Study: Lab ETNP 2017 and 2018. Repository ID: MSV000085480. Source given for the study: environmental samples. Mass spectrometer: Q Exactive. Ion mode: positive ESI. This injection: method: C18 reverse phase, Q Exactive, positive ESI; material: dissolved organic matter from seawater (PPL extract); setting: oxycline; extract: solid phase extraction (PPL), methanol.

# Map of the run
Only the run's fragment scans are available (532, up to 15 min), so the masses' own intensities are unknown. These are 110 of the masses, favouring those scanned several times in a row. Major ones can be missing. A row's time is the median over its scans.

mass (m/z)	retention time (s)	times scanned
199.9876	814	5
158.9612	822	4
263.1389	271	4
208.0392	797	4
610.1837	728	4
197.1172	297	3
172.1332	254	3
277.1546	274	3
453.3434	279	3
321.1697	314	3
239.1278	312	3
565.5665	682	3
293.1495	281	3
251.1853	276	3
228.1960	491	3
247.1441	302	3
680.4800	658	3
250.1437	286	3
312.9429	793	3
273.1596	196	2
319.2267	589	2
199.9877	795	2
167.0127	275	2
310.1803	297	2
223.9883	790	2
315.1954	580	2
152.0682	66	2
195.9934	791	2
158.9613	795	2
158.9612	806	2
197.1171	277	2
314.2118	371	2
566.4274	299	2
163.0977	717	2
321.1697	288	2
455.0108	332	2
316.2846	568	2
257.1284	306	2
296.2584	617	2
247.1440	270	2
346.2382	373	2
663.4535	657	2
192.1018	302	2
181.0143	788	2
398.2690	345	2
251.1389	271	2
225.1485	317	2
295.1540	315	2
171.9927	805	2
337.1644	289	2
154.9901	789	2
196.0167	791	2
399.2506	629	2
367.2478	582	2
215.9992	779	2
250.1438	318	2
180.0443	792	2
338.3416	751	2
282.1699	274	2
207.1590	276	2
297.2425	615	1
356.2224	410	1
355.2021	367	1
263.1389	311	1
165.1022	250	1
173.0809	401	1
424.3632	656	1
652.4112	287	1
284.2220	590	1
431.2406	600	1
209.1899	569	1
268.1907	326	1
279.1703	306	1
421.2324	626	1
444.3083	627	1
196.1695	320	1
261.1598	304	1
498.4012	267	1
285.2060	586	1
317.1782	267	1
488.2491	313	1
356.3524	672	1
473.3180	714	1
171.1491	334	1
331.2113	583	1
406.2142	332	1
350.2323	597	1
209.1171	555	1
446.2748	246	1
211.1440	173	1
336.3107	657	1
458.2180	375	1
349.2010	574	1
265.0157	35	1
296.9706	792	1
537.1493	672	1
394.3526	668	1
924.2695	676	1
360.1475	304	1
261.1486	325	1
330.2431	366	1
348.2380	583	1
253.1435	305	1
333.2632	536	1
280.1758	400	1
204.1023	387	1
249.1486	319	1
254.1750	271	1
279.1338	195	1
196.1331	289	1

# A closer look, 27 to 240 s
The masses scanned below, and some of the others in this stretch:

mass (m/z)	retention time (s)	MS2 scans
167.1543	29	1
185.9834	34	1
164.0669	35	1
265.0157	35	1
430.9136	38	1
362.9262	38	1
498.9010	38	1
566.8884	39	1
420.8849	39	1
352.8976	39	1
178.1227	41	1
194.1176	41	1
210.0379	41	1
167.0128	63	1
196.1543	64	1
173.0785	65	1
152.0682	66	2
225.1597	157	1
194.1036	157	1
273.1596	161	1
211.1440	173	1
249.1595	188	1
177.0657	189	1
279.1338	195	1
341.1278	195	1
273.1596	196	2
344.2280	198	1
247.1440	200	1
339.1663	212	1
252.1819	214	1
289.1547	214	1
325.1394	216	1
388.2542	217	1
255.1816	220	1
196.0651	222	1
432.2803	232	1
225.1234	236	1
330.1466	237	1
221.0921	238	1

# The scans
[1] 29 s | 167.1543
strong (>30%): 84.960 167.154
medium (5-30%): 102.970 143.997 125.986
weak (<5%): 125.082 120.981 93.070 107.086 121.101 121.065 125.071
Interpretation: Best ion formula, uncertain: C10H19N2+. This spectrum alone may not be enough to confirm it. Much of the strong signal is not assigned to this ion.

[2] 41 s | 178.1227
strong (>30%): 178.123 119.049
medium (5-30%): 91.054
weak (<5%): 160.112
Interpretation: The ion is C11H16NO+. Estimated probability 1.00.
Fragment ions: 91.054 C7H7+; 119.049 C8H7O+; 160.112 C11H14N+; 178.123 precursor
Candidates for C11H16NO [M]+, with the chance of each: 0.15 trimethyl(phenacyl)azanium, C[N+](C)(C)CC(=O)c1ccccc1; 0.05 (2-formylphenyl)methyl-trimethylazanium, C[N+](C)(C)Cc1ccccc1C=O; 0.80 none of these

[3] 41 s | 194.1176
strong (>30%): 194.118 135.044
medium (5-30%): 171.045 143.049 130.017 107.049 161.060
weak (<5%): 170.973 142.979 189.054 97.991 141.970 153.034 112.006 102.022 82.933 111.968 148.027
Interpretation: The ion is C11H16NO2+. Estimated probability 0.99.
Fragment ions: 107.049 C7H7O+; 135.044 C8H7O2+; 194.118 precursor

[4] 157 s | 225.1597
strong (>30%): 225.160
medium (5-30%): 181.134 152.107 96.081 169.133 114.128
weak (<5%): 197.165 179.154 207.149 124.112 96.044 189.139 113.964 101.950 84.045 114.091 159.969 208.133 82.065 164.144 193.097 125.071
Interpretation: Ion C12H21N2O2+, likely [M+H]+ of C12H20N2O2; structure open. Estimated probability 0.83.
Fragment ions: 82.065 C5H8N+; 84.045 C4H6NO+; 96.044 C5H6NO+; 96.081 C6H10N+; 114.091 C6H12NO+; 114.128 C7H16N+; 124.112 C8H14N+; 125.071 C6H9N2O+; 152.107 C9H14NO+; 164.144 C11H18N+; 169.133 C9H17N2O+; 179.154 C11H19N2+; 181.134 C10H17N2O+; 189.139 C12H17N2+; 197.165 C11H21N2O+; 207.149 C12H19N2O+; 208.133 C12H18NO2+; 225.160 precursor

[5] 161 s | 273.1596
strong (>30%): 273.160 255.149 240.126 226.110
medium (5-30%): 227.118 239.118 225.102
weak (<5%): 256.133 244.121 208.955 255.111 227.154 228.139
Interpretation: Ion C16H21N2O2+, likely [M+H]+ of C16H20N2O2; structure open. Estimated probability 0.96.
Fragment ions: 225.102 C14H13N2O+; 226.110 C14H14N2O+•; 227.118 C14H15N2O+; 239.118 C15H15N2O+; 240.126 C15H16N2O+•; 255.149 C16H19N2O+; 256.133 C16H18NO2+; 273.160 precursor

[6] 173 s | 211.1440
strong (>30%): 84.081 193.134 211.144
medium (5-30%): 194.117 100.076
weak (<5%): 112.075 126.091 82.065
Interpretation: The ion is C11H19N2O2+. Estimated probability 0.98.
Fragment ions: 84.081 C5H10N+; 100.076 C5H10NO+; 193.134 C11H17N2O+; 194.117 C11H16NO2+; 211.144 precursor
Candidates for C11H18N2O2 [M+H]+, with the chance of each: 0.15 3-(piperidine-2-carbonyl)piperidin-2-one, O=C1NCCCC1C(=O)C1CCCCN1; 0.06 3-[[(Z)-4-oxopent-2-en-2-yl]amino]azepan-2-one, CC(=O)C=C(C)NC1CCCCNC1=O; 0.05 3-(2-oxopiperidin-1-yl)azepan-2-one, O=C1NCCCCC1N1CCCCC1=O; 0.74 none of these

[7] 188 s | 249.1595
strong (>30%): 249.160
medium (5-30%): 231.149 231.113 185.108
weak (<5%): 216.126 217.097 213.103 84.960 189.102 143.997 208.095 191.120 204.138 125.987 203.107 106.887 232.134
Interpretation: Best ion formula, uncertain: C14H21N2O2+. Estimated probability 0.64.
Fragment ions: 185.108 C12H13N2+; 189.102 C11H13N2O+; 216.126 C13H16N2O+•; 231.149 C14H19N2O+; 249.160 precursor

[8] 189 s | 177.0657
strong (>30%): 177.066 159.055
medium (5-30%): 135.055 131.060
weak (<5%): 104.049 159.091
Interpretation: Ion C9H9N2O2+, likely [M+H]+ of C9H8N2O2; structure open. Estimated probability 0.92.
Fragment ions: 104.049 C7H6N+; 131.060 C8H7N2+; 135.055 C7H7N2O+; 159.055 C9H7N2O+; 177.066 precursor

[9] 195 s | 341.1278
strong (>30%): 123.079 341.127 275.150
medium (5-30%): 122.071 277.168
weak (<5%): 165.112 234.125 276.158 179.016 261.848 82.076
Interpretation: Low-mass fragments fit 122.071 C6H8N3+. Ranked ion formulas (unconfirmed): C14H21N4O4S+, score 0.29.

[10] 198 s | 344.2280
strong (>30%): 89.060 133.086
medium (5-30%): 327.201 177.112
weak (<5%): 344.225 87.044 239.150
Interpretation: Best structure, with high confidence: heptaethylene glycol, OCCOCCOCCOCCOCCOCCOCCO (C14H30O8, [M+NH4]+). Estimated probability 0.96. Class: Organooxygen compounds.
Fragment ions: 89.060 C4H9O2+ from *CCOCCO; 133.086 C6H13O3+ from *CCOCCOCCO; 177.112 C8H17O4+ from *CCOCCOCCOCCO; 327.201 C14H31O8+; 344.225 precursor
Candidates for C14H30O8 [M+NH4]+, with the chance of each: 0.96 heptaethylene glycol, OCCOCCOCCOCCOCCOCCOCCO; 0.04 none of these

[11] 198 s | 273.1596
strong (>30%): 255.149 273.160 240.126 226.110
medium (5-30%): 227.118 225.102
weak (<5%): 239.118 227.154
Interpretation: Ion C16H21N2O2+, likely [M+H]+ of C16H20N2O2; structure open. Estimated probability 0.96.
Fragment ions: 225.102 C14H13N2O+; 226.110 C14H14N2O+•; 227.118 C14H15N2O+; 240.126 C15H16N2O+•; 255.149 C16H19N2O+; 273.160 precursor

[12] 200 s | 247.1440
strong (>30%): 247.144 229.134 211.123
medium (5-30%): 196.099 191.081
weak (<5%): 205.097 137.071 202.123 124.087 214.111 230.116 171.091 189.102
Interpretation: The ion is C14H19N2O2+. Estimated probability 0.99.
Fragment ions: 137.071 C7H9N2O+; 191.081 C10H11N2O2+; 196.099 C13H12N2+•; 205.097 C11H13N2O2+; 211.123 C14H15N2+; 229.134 C14H17N2O+; 247.144 precursor

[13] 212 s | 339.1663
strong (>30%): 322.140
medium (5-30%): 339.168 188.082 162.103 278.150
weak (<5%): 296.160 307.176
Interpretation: Ion C15H23N4O5+, likely [M+H]+ of C15H22N4O5; structure open. Estimated probability 0.72.
Fragment ions: 162.103 C9H12N3+; 188.082 C10H10N3O+; 278.150 C14H20N3O3+; 296.160 C14H22N3O4+; 322.140 C15H20N3O5+; 339.168 precursor
Candidates for C15H22N4O5 [M+H]+, with the chance of each: 0.14 Cc1cc2nc(NC(N)=O)n(CC(O)C(O)C(O)CO)c2cc1C (in silico); 0.86 none of these

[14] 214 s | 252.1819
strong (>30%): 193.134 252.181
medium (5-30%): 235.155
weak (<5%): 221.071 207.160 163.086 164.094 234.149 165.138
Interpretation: Ion C12H22N5O+, likely [M+H]+ of C12H21N5O; structure open. Estimated probability 0.97.
Fragment ions: 193.134 C11H17N2O+; 235.155 C12H19N4O+; 252.181 precursor
Candidates for C12H21N5O [M+H]+, with the chance of each: 0.19 Arglecin, CC(C)Cc1ncc(CCCNC(=N)N)[nH]c1=O; 0.08 CC(C)C1C(=O)C(CCCNC(=N)N)=NC=C1N; 0.03 C=C1NC(CCCN=C(N)N)C(=O)N2CCCC12 (in silico); 0.70 none of these

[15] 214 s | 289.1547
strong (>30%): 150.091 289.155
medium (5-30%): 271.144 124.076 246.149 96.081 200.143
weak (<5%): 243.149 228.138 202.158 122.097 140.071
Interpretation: The ion is C16H21N2O3+. Estimated probability 1.00.
Fragment ions: 96.081 C6H10N+; 124.076 C7H10NO+; 150.091 C9H12NO+; 200.143 C14H18N+; 246.149 C15H20NO2+; 271.144 C16H19N2O2+; 289.155 precursor

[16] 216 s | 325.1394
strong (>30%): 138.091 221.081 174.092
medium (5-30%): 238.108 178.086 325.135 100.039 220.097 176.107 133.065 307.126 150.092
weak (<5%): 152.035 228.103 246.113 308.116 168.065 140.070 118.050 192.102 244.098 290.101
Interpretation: The ion is C15H21N2O6+. Estimated probability 0.96.
Fragment ions: 100.039 C4H6NO2+; 133.065 C9H9O+; 138.091 C8H12NO+; 150.092 C9H12NO+; 152.035 C7H6NO3+; 174.092 C11H12NO+; 176.107 C11H14NO+; 178.086 C10H12NO2+; 220.097 C12H14NO3+; 221.081 C12H13O4+; 228.103 C14H14NO2+; 238.108 C12H16NO4+

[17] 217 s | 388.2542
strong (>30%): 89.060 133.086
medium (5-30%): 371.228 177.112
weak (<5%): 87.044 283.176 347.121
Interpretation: Best structure, with high confidence: Octaethylene glycol, OCCOCCOCCOCCOCCOCCOCCOCCO (C16H34O9, [M+NH4]+). Estimated probability 0.90. Class: Organooxygen compounds.
Fragment ions: 87.044 C4H7O2+; 89.060 C4H9O2+ from *CCOCCO; 133.086 C6H13O3+ from *CCOCCOCCO; 177.112 C8H17O4+ from *CCOCCOCCOCCO; 371.228 C16H35O9+
Candidates for C16H34O9 [M+NH4]+, with the chance of each: 0.90 Octaethylene glycol, OCCOCCOCCOCCOCCOCCOCCOCCO; 0.10 none of these

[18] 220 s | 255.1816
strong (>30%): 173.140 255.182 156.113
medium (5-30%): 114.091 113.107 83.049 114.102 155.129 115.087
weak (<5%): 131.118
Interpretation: Ion C12H23N4O2+, likely [M+H]+ of C12H22N4O2; structure open. Estimated probability 0.93.
Fragment ions: 83.049 C5H7O+; 113.107 C6H13N2+; 114.091 C6H12NO+; 114.102 C5H12N3+; 115.087 C5H11N2O+; 155.129 C7H15N4+; 156.113 C7H14N3O+; 173.140 C7H17N4O+; 255.182 precursor

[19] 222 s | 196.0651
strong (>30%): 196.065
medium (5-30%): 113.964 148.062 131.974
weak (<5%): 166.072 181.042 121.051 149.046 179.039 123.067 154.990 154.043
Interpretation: Ion C7H10N5S+, likely [M+H]+ of C7H9N5S; structure open.

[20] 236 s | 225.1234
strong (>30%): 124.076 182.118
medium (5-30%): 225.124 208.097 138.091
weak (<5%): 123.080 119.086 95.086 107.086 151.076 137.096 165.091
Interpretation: Ion C11H17N2O3+, likely [M+H]+ of C11H16N2O3; structure open. Estimated probability 0.94.
Fragment ions: 123.080 C8H11O+; 124.076 C7H10NO+; 138.091 C8H12NO+; 182.118 C10H16NO2+; 208.097 C11H14NO3+; 225.124 precursor
Candidates for C11H16N2O3 [M+H]+, with the chance of each: 0.08 Butalbital, C=CCC1(CC(C)C)C(=O)NC(=O)NC1=O; 0.04 6-(2-oxopropyl)-1,3-diazaspiro[4.5]decane-2,4-dione, CC(=O)CC1CCCCC12NC(=O)NC2=O; 0.88 none of these

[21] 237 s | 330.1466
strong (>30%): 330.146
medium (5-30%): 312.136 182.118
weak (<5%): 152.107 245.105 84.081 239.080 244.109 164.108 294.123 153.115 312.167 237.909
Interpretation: Best ion formula, uncertain: C17H25KNO3+. Another ion of the same compound would help confirm this. Estimated probability 0.64.
Fragment ions: 84.081 C5H10N+; 152.107 C9H14NO+; 164.108 C10H14NO+; 182.118 C10H16NO2+; 244.109 C13H19KNO+; 312.136 C17H23KNO2+; 330.146 precursor

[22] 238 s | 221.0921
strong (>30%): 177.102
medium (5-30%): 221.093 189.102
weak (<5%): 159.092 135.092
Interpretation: Ion C11H13N2O3+, likely [M+H]+ of C11H12N2O3; structure open. Estimated probability 0.73.
Fragment ions: 177.102 C10H13N2O+; 221.093 precursor

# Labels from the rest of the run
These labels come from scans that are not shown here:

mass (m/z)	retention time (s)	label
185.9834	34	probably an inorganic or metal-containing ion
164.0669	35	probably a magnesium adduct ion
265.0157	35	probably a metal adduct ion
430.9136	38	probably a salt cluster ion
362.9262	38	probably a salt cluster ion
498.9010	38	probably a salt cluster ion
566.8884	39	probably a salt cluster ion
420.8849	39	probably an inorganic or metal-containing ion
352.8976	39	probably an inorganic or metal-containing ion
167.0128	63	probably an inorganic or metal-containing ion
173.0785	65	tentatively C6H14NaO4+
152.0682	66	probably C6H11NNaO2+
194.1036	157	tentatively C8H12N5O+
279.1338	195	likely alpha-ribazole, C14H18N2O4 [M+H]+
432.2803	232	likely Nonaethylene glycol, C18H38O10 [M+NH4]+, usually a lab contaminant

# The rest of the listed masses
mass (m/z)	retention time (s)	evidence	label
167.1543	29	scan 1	tentatively C10H19N2+ (the spectrum may be mixed)
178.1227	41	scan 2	C11H16NO+
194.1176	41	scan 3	C11H16NO2+
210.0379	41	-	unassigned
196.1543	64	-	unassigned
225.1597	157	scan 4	probably C12H20N2O2 [M+H]+
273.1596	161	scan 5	probably C16H20N2O2 [M+H]+
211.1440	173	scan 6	C11H19N2O2+
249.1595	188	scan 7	tentatively C14H21N2O2+
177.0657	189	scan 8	probably C9H8N2O2 [M+H]+
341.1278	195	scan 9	unassigned
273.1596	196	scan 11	probably C16H20N2O2 [M+H]+
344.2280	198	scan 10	heptaethylene glycol, C14H30O8 [M+NH4]+, usually a lab contaminant
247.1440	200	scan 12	C14H19N2O2+
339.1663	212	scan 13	probably C15H22N4O5 [M+H]+
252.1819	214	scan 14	probably C12H21N5O [M+H]+
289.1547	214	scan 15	C16H21N2O3+
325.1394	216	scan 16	C15H21N2O6+
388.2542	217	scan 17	Octaethylene glycol, C16H34O9 [M+NH4]+, usually a lab contaminant
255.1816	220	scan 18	probably C12H22N4O2 [M+H]+
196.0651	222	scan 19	probably C7H9N5S [M+H]+
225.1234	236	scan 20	probably C11H16N2O3 [M+H]+
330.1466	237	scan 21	tentatively C17H25KNO3+
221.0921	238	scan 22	probably C11H12N2O3 [M+H]+